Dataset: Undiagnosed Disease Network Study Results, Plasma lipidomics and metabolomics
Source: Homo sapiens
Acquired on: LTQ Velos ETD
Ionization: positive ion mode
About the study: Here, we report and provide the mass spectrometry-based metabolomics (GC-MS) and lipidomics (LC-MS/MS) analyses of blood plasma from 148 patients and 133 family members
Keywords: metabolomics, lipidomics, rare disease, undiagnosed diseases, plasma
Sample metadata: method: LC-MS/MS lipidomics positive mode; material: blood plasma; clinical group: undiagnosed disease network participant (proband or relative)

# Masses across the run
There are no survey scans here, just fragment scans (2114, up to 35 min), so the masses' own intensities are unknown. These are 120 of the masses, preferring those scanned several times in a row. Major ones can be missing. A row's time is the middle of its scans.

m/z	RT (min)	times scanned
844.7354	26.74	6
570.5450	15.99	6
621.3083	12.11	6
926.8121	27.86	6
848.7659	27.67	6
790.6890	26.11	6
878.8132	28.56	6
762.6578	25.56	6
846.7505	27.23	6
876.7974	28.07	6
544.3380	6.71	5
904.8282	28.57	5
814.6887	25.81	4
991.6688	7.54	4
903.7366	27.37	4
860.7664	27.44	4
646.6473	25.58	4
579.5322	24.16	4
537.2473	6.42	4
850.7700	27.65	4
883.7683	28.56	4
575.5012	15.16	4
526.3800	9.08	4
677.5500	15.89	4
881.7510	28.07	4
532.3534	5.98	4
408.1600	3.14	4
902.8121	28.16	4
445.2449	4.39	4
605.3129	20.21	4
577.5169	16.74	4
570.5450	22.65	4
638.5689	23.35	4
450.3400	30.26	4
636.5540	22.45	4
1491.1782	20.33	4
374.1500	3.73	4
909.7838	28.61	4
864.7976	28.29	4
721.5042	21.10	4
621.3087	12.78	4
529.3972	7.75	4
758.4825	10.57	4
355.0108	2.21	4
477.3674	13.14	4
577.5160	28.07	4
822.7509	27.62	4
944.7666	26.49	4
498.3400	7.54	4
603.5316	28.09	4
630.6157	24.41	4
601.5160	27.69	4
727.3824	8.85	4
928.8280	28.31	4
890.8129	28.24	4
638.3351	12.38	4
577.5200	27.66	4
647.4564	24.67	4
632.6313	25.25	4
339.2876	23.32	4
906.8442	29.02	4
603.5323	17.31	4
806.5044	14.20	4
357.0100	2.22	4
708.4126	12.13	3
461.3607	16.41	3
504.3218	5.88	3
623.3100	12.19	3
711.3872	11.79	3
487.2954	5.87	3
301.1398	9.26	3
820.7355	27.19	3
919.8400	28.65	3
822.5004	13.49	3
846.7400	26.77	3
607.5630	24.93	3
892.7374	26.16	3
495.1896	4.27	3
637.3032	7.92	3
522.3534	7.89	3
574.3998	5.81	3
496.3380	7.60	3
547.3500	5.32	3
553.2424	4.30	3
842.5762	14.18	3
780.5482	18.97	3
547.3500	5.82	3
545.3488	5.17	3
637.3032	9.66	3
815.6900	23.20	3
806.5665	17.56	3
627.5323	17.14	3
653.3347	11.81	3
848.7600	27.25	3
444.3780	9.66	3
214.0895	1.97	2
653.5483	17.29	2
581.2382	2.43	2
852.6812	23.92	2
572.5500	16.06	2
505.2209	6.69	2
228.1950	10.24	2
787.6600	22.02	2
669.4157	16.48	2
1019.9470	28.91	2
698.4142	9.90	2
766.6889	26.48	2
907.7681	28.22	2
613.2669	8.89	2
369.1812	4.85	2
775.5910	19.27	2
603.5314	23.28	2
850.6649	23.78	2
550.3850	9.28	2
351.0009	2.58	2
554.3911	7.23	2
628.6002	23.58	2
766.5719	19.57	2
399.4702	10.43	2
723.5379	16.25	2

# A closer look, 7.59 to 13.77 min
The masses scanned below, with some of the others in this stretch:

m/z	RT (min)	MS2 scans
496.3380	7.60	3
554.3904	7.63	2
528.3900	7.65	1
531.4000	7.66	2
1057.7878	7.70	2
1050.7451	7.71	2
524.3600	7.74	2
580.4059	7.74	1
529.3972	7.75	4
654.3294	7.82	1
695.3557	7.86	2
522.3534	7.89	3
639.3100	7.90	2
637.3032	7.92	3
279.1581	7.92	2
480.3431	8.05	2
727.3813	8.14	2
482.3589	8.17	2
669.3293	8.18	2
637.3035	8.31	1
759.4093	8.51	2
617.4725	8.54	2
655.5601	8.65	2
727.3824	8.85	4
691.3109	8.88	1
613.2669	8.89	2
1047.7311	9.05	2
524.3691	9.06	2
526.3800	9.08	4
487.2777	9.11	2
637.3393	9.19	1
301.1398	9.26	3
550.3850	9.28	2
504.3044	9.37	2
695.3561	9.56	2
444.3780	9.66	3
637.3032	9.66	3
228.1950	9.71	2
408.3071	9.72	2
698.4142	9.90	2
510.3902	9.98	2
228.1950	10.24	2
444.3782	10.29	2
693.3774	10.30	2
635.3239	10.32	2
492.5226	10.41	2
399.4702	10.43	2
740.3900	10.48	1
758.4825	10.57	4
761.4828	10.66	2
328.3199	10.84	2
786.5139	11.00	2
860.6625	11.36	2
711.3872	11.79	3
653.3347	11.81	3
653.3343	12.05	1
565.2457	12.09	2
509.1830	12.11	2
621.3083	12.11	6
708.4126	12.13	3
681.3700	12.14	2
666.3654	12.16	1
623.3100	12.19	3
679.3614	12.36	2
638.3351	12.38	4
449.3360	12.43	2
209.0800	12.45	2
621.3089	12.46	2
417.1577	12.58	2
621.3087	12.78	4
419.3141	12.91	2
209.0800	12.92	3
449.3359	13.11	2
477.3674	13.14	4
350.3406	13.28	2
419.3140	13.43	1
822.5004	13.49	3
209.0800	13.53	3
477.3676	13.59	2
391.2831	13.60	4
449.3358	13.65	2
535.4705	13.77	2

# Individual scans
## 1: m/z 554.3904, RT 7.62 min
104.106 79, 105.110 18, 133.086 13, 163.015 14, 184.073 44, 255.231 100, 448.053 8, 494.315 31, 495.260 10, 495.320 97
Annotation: Tentative composition C26H57N3O7P+. This scan alone may not settle the call. Confidence 0.70.
Assigned peaks: 495.320 C23H48N2O7P+ (C3H9N lost) | 255.231 C16H31O2+ | 184.073 C5H15NO4P+ | 163.015 C5H8O4P+ | 104.106 C5H14NO+

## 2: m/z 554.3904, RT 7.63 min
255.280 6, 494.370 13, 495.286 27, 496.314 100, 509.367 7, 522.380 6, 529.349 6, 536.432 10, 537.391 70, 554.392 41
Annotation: Tentative composition C26H57N3O7P+. This scan alone may not settle the call. Confidence 0.70.
Assigned peaks: 554.392 C26H57N3O7P+ precursor | 496.314 C22H47N3O7P+ (C4H10 lost) | 494.370 C24H53N3O5P+ (C2H4O2 lost) | 255.280 C16H35N2+

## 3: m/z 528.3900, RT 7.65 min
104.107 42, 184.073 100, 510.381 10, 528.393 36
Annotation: Formula candidates: C28H55N3O4P+ 0.25. Losses from the precursor: H2O to 510.381. Small ions: 104.107 C5H14NO+. Commonly read as 104.107 (choline), though other structures fit.

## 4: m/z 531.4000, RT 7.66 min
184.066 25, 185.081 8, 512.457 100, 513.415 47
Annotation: Tentative composition C33H55O5+. This scan alone may not settle the call. Much of the strong signal is not assigned to this ion.

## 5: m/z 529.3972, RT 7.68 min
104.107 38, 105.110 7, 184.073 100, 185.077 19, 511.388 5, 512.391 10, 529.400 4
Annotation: Formula candidates: C25H58N2O7P+ 0.12. Small ions: 104.107 C5H14NO+. Commonly read as 104.107 (choline), though other structures fit.

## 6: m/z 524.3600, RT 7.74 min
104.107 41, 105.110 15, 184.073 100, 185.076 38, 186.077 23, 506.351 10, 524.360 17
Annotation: Ion formula C26H53NO7P+; adduct and structure open. What was isolated is the M+2 isotope of that ion. Confidence 0.98.

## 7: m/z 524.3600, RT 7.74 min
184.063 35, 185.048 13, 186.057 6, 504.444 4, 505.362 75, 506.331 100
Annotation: Ion formula C26H53NO7P+; adduct and structure open. What was isolated is the M+2 isotope of that ion.

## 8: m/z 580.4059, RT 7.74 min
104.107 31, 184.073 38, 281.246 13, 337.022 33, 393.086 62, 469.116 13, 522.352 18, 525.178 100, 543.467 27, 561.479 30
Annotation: Tentative composition C28H59N3O7P+. This scan alone may not settle the call. Much of the strong signal is not assigned to this ion.

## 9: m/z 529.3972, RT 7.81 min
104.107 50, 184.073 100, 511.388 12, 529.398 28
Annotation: Formula candidates: C32H53N2O4+ 0.82; C25H58N2O7P+ 0.18. The first would be C32H52N2O4 as [M+H]+. Under C32H53N2O4+: assigned product ions: 511.388 C32H51N2O3+, 104.107 C5H14NO+. Losses from the precursor: H2O to 511.388.

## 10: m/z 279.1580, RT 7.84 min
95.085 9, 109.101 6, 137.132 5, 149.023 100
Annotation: [M+H]+ of C16H22O4; a weak lead is Dibutyl phthalate, CCCCOC(=O)c1ccccc1C(=O)OCCCC or something close to it. Confidence 0.51.
Assigned peaks: 149.023 C8H5O3+ | 137.132 C10H17+ | 109.101 C8H13+ | 95.085 C7H11+

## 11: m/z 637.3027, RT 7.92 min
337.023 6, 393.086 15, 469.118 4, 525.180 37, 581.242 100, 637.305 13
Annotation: Tentative composition C33H51O8P2+. Another ion of the same compound would help confirm this. Confidence 0.71.
Assigned peaks: 637.305 C33H51O8P2+ precursor | 581.242 C29H43O8P2+ (C4H8 lost) | 525.180 C25H35O8P2+ | 469.118 C21H27O8P2+ | 393.086 C15H23O8P2+ | 337.023 C11H15O8P2+

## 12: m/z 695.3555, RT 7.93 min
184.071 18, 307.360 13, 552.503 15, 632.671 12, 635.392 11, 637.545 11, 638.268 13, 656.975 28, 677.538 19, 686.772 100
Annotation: Tentative composition C35H57N2O8P2+. Another ion of the same compound would help confirm this. Much of the strong signal is not assigned to this ion.

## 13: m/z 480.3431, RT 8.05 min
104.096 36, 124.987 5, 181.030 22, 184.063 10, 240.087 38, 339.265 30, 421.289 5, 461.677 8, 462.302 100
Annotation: Tentative composition C24H51NO6P+.

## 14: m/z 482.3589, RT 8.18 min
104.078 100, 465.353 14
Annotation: Ion formula C24H53NO6P+; adduct and structure open. This scan alone may not settle the call. Much of the strong signal is not assigned to this ion.

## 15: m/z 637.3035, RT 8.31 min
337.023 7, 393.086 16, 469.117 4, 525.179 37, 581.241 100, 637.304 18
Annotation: Formula candidates: C29H49O15+ 0.90. The first would be C29H48O15 as [M+H]+. Under C29H49O15+: peaks explained: 581.241 C25H41O15+, 525.179 C21H33O15+, 469.117 C17H25O15+, 393.086 C11H21O15+. Losses from the precursor: C4H8 to 581.241.

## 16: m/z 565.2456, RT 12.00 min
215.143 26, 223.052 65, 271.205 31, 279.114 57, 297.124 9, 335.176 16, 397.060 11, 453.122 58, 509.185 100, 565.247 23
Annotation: Tentative composition C29H43O7P2+. Confidence 0.58.
Assigned peaks: 565.247 C29H43O7P2+ precursor | 509.185 C25H35O7P2+ (C4H8 lost) | 453.122 C21H27O7P2+ | 397.060 C17H19O7P2+ | 335.176 C19H28O3P+ | 297.124 C15H22O4P+ | 279.114 C15H20O3P+ | 271.205 C19H27O+ | 223.052 C11H12O3P+ | 215.143 C15H19O+

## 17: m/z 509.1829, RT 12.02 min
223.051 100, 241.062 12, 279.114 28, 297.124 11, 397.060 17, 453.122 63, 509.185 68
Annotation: Reads as metal adduct ion. Confidence 0.66.

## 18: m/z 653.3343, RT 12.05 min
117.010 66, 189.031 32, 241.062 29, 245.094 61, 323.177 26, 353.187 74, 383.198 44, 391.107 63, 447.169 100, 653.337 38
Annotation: Tentative composition C34H55O8P2+. Confidence 0.57.
Assigned peaks: 653.337 C34H55O8P2+ precursor | 447.169 C20H33O7P2+ | 391.107 C16H25O7P2+ | 383.198 C20H32O5P+ | 353.187 C19H30O4P+ | 323.177 C18H28O3P+ | 245.094 C11H18O4P+ | 241.062 C11H14O4P+ | 189.031 C7H10O4P+

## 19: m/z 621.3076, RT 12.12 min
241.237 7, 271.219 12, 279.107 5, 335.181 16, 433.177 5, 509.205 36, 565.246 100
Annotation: Likely formula C33H50O7P2 ([M+H]+, ion C33H51O7P2+). This scan alone may not settle the call. Confidence 0.89.
Possible structures for C33H50O7P2 [M+H]+ (probability): CC(C)(C)c1ccc(OP2OCC3(CO2)COP(=O)(Oc2ccc(C(C)(C)C)cc2C(C)(C)C)OC3)c(C(C)(C)C)c1, p=0.29 | CC(C)(C)c1ccc(OP2(=O)OCC3(CO2)COP(=O)(c2ccc(C(C)(C)C)cc2C(C)(C)C)OC3)c(C(C)(C)C)c1 (in silico), p=0.03 | none of these, p=0.68
Assigned peaks: 565.246 C29H43O7P2+ (C4H8 lost)

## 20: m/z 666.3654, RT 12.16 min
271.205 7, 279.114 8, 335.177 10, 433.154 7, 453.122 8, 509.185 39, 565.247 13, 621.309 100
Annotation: Formula candidates: C35H58NO7P2+ 0.44. Losses from the precursor: C2H7N to 621.309.

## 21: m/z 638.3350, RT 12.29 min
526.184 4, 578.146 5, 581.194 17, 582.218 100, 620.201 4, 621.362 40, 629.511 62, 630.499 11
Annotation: Tentative composition C33H54NO7P2+. Another ion of the same compound would help confirm this. Much of the strong signal is not assigned to this ion.

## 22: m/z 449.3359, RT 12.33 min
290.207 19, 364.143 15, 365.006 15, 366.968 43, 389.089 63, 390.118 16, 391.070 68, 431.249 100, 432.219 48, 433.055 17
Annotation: Tentative composition C26H45N2O4+. This scan alone may not settle the call. Much of the strong signal is not assigned to this ion.

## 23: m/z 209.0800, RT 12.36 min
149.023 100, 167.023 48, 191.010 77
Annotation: Likely formula C11H12O4 ([M+H]+, ion C11H13O4+). Much of the strong signal is not assigned to this ion.

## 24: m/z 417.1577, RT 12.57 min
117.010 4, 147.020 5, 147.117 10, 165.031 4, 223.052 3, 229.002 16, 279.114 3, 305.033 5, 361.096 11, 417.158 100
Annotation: Likely formula C19H30O6P2 ([M+H]+, ion C19H31O6P2+). Confidence 0.81.
Possible structures for C19H30O6P2 [M+H]+ (probability): CC(C)(C)c1ccc(OP2OCC3(COP(O)OC3)CO2)c(C(C)(C)C)c1, p=0.51 | none of these, p=0.49
Assigned peaks: 417.158 C19H31O6P2+ precursor | 361.096 C15H23O6P2+ (C4H8 lost) | 305.033 C11H15O6P2+ | 279.114 C15H20O3P+ | 229.002 C5H11O6P2+ | 223.052 C11H12O3P+ | 147.117 C11H15+ | 147.020 C5H8O3P+

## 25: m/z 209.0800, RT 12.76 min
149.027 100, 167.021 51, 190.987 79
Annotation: Tentative composition C11H13O4+. Much of the strong signal is not assigned to this ion.

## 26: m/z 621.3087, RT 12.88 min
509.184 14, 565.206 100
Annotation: Ion formula C33H51O7P2+; adduct and structure open. This scan alone may not settle the call. Much of the strong signal is not assigned to this ion.

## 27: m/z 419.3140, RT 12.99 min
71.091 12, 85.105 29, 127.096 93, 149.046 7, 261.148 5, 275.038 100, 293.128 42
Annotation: Ion formula C26H43O4+; adduct and structure open. This scan alone may not settle the call. Much of the strong signal is not assigned to this ion.

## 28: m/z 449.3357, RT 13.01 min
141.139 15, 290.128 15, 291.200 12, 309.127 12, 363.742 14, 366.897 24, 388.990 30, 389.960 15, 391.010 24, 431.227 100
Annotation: Tentative composition C26H45N2O4+. This scan alone may not settle the call. Much of the strong signal is not assigned to this ion.

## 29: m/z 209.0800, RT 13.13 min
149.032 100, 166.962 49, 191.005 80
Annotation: Tentative composition C11H13O4+. Much of the strong signal is not assigned to this ion.

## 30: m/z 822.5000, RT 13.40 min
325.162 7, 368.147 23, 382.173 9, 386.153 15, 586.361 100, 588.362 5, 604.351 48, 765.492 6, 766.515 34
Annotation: Likely formula C48H69N3O7 ([M+Na]+, ion C48H69N3NaO7+). This scan alone may not settle the call. Confidence 0.83.
Possible structures for C48H69N3O7 [M+Na]+ (probability): CC(C)(C)c1cc(Cn2c(=O)n(Cc3cc(C(C)(C)C)c(O)c(C(C)(C)C)c3)c(=O)n(Cc3cc(C(C)(C)C)c(O)c(C(C)(C)CO)c3)c2=O)cc(C(C)(C)C)c1O (in silico), p=0.05 | CC(C)(C)c1cc(Cn2c(=O)n(Cc3cc(C(C)(C)C)c(O)c(C(C)(C)C)c3)c(=O)n(C(O)c3cc(C(C)(C)C)c(O)c(C(C)(C)C)c3)c2=O)cc(C(C)(C)C)c1O (in silico), p=0.03 | CC(C)(C)c1cc(Cn2c(=O)n(Cc3cc(C(C)(C)C)c(O)c(C(C)(C)C)c3)c(=O)n(Cc3cc(C(C)(C)C)c(O)c(C(C)(C)C)c3O)c2=O)cc(C(C)(C)C)c1O (in silico), p=0.03 | none of these, p=0.89
Assigned peaks: 386.153 C28H20NO+ | 382.173 C19H25N3NaO4+ | 368.147 C21H22NO5+

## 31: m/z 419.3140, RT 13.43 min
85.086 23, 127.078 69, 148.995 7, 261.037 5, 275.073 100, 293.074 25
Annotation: Tentative composition C26H43O4+. This scan alone may not settle the call. Much of the strong signal is not assigned to this ion.

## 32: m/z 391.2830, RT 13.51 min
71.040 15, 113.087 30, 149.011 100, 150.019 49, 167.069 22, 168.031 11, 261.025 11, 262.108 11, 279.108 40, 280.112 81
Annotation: Tentative composition C24H39O4+. This scan alone may not settle the call. Much of the strong signal is not assigned to this ion.

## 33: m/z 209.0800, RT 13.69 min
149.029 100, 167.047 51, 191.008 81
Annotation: Tentative composition C11H13O4+. This scan alone may not settle the call. Much of the strong signal is not assigned to this ion.

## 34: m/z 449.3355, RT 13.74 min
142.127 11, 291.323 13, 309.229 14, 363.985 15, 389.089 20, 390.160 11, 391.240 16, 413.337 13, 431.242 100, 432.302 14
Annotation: Tentative composition C26H45N2O4+.

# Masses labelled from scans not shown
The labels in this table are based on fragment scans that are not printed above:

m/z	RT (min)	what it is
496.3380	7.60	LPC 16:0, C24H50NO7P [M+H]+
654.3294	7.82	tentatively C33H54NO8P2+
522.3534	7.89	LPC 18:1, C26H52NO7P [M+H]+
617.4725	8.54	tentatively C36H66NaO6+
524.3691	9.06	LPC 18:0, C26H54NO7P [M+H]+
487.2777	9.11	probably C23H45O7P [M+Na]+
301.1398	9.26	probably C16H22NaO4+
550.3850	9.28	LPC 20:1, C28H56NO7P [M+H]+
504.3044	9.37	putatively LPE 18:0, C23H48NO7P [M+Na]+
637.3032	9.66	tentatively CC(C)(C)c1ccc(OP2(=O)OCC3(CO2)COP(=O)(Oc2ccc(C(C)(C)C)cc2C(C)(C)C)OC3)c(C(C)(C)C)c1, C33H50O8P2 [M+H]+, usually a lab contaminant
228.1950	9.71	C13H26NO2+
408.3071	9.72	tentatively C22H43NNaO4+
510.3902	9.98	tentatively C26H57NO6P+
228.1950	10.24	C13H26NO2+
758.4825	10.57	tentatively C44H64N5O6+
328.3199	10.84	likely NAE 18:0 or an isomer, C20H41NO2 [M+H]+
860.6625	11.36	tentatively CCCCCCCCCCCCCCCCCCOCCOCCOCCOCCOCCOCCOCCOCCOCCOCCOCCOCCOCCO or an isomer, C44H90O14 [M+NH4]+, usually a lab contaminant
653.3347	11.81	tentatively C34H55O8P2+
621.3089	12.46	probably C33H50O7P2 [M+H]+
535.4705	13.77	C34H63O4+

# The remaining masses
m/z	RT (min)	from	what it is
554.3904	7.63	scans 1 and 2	tentatively C26H57N3O7P+
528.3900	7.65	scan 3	unknown
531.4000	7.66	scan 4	tentatively C33H55O5+ (the spectrum may be mixed)
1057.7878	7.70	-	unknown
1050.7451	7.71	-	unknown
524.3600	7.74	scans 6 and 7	perhaps an isotope peak of C26H53NO7P+
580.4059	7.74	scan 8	tentatively C28H59N3O7P+ (the spectrum may be mixed)
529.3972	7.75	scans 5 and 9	unknown
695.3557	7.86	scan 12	tentatively C35H57N2O8P2+ (the spectrum may be mixed)
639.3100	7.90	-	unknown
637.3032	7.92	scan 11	tentatively C33H51O8P2+
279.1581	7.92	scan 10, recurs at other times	tentatively Dibutyl phthalate or an isomer, C16H22O4 [M+H]+, usually a lab contaminant (perhaps background, or a peak's tail)
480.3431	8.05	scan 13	tentatively C24H51NO6P+
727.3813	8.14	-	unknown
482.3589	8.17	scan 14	probably C24H53NO6P+ (the spectrum may be mixed)
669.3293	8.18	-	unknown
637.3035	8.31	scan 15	unknown
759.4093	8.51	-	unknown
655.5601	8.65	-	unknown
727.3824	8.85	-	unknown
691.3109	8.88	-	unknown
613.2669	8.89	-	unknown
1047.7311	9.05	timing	probably [2M+H]+ of the molecule that gives 524.3691 (LPC 18:0)
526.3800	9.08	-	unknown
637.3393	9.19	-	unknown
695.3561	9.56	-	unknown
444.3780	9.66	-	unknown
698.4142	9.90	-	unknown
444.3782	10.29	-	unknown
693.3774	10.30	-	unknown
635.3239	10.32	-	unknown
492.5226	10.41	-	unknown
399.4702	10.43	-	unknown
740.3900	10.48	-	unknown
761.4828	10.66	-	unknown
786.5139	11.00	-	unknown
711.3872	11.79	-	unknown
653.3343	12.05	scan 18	tentatively C34H55O8P2+
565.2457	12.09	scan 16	tentatively C29H43O7P2+
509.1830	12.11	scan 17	probably a metal adduct ion
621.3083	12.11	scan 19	probably C33H50O7P2 [M+H]+
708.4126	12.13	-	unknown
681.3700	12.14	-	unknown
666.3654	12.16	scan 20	unknown
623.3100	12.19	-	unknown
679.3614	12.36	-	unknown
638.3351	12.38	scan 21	tentatively C33H54NO7P2+ (the spectrum may be mixed)
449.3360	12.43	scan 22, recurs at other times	tentatively C26H45N2O4+ (the spectrum may be mixed) (perhaps background, or a peak's tail)
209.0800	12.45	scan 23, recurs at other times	probably C11H12O4 [M+H]+ (the spectrum may be mixed) (perhaps background, or a peak's tail)
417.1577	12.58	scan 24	probably C19H30O6P2 [M+H]+
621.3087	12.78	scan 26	probably C33H51O7P2+ (the spectrum may be mixed)
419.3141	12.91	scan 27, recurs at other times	probably C26H43O4+ (the spectrum may be mixed) (perhaps background, or a peak's tail)
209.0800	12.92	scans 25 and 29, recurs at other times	tentatively C11H13O4+ (the spectrum may be mixed) (perhaps background, or a peak's tail)
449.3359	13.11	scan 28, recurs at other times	tentatively C26H45N2O4+ (the spectrum may be mixed) (perhaps background, or a peak's tail)
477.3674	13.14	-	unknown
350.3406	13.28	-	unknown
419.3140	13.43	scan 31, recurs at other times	tentatively C26H43O4+ (the spectrum may be mixed) (perhaps background, or a peak's tail)
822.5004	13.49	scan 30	probably C48H69N3O7 [M+Na]+
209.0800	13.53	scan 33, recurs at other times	tentatively C11H13O4+ (the spectrum may be mixed) (perhaps background, or a peak's tail)
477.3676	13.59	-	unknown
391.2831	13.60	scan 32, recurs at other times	tentatively C24H39O4+ (the spectrum may be mixed) (perhaps background, or a peak's tail)
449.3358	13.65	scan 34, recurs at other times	tentatively C26H45N2O4+ (perhaps background, or a peak's tail)

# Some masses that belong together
- At 9.06 min, 2 masses probably come from one molecule, LPC 18:0 (C26H54NO7P): 524.3691 [M+H]+ and 1047.7311 [2M+H]+.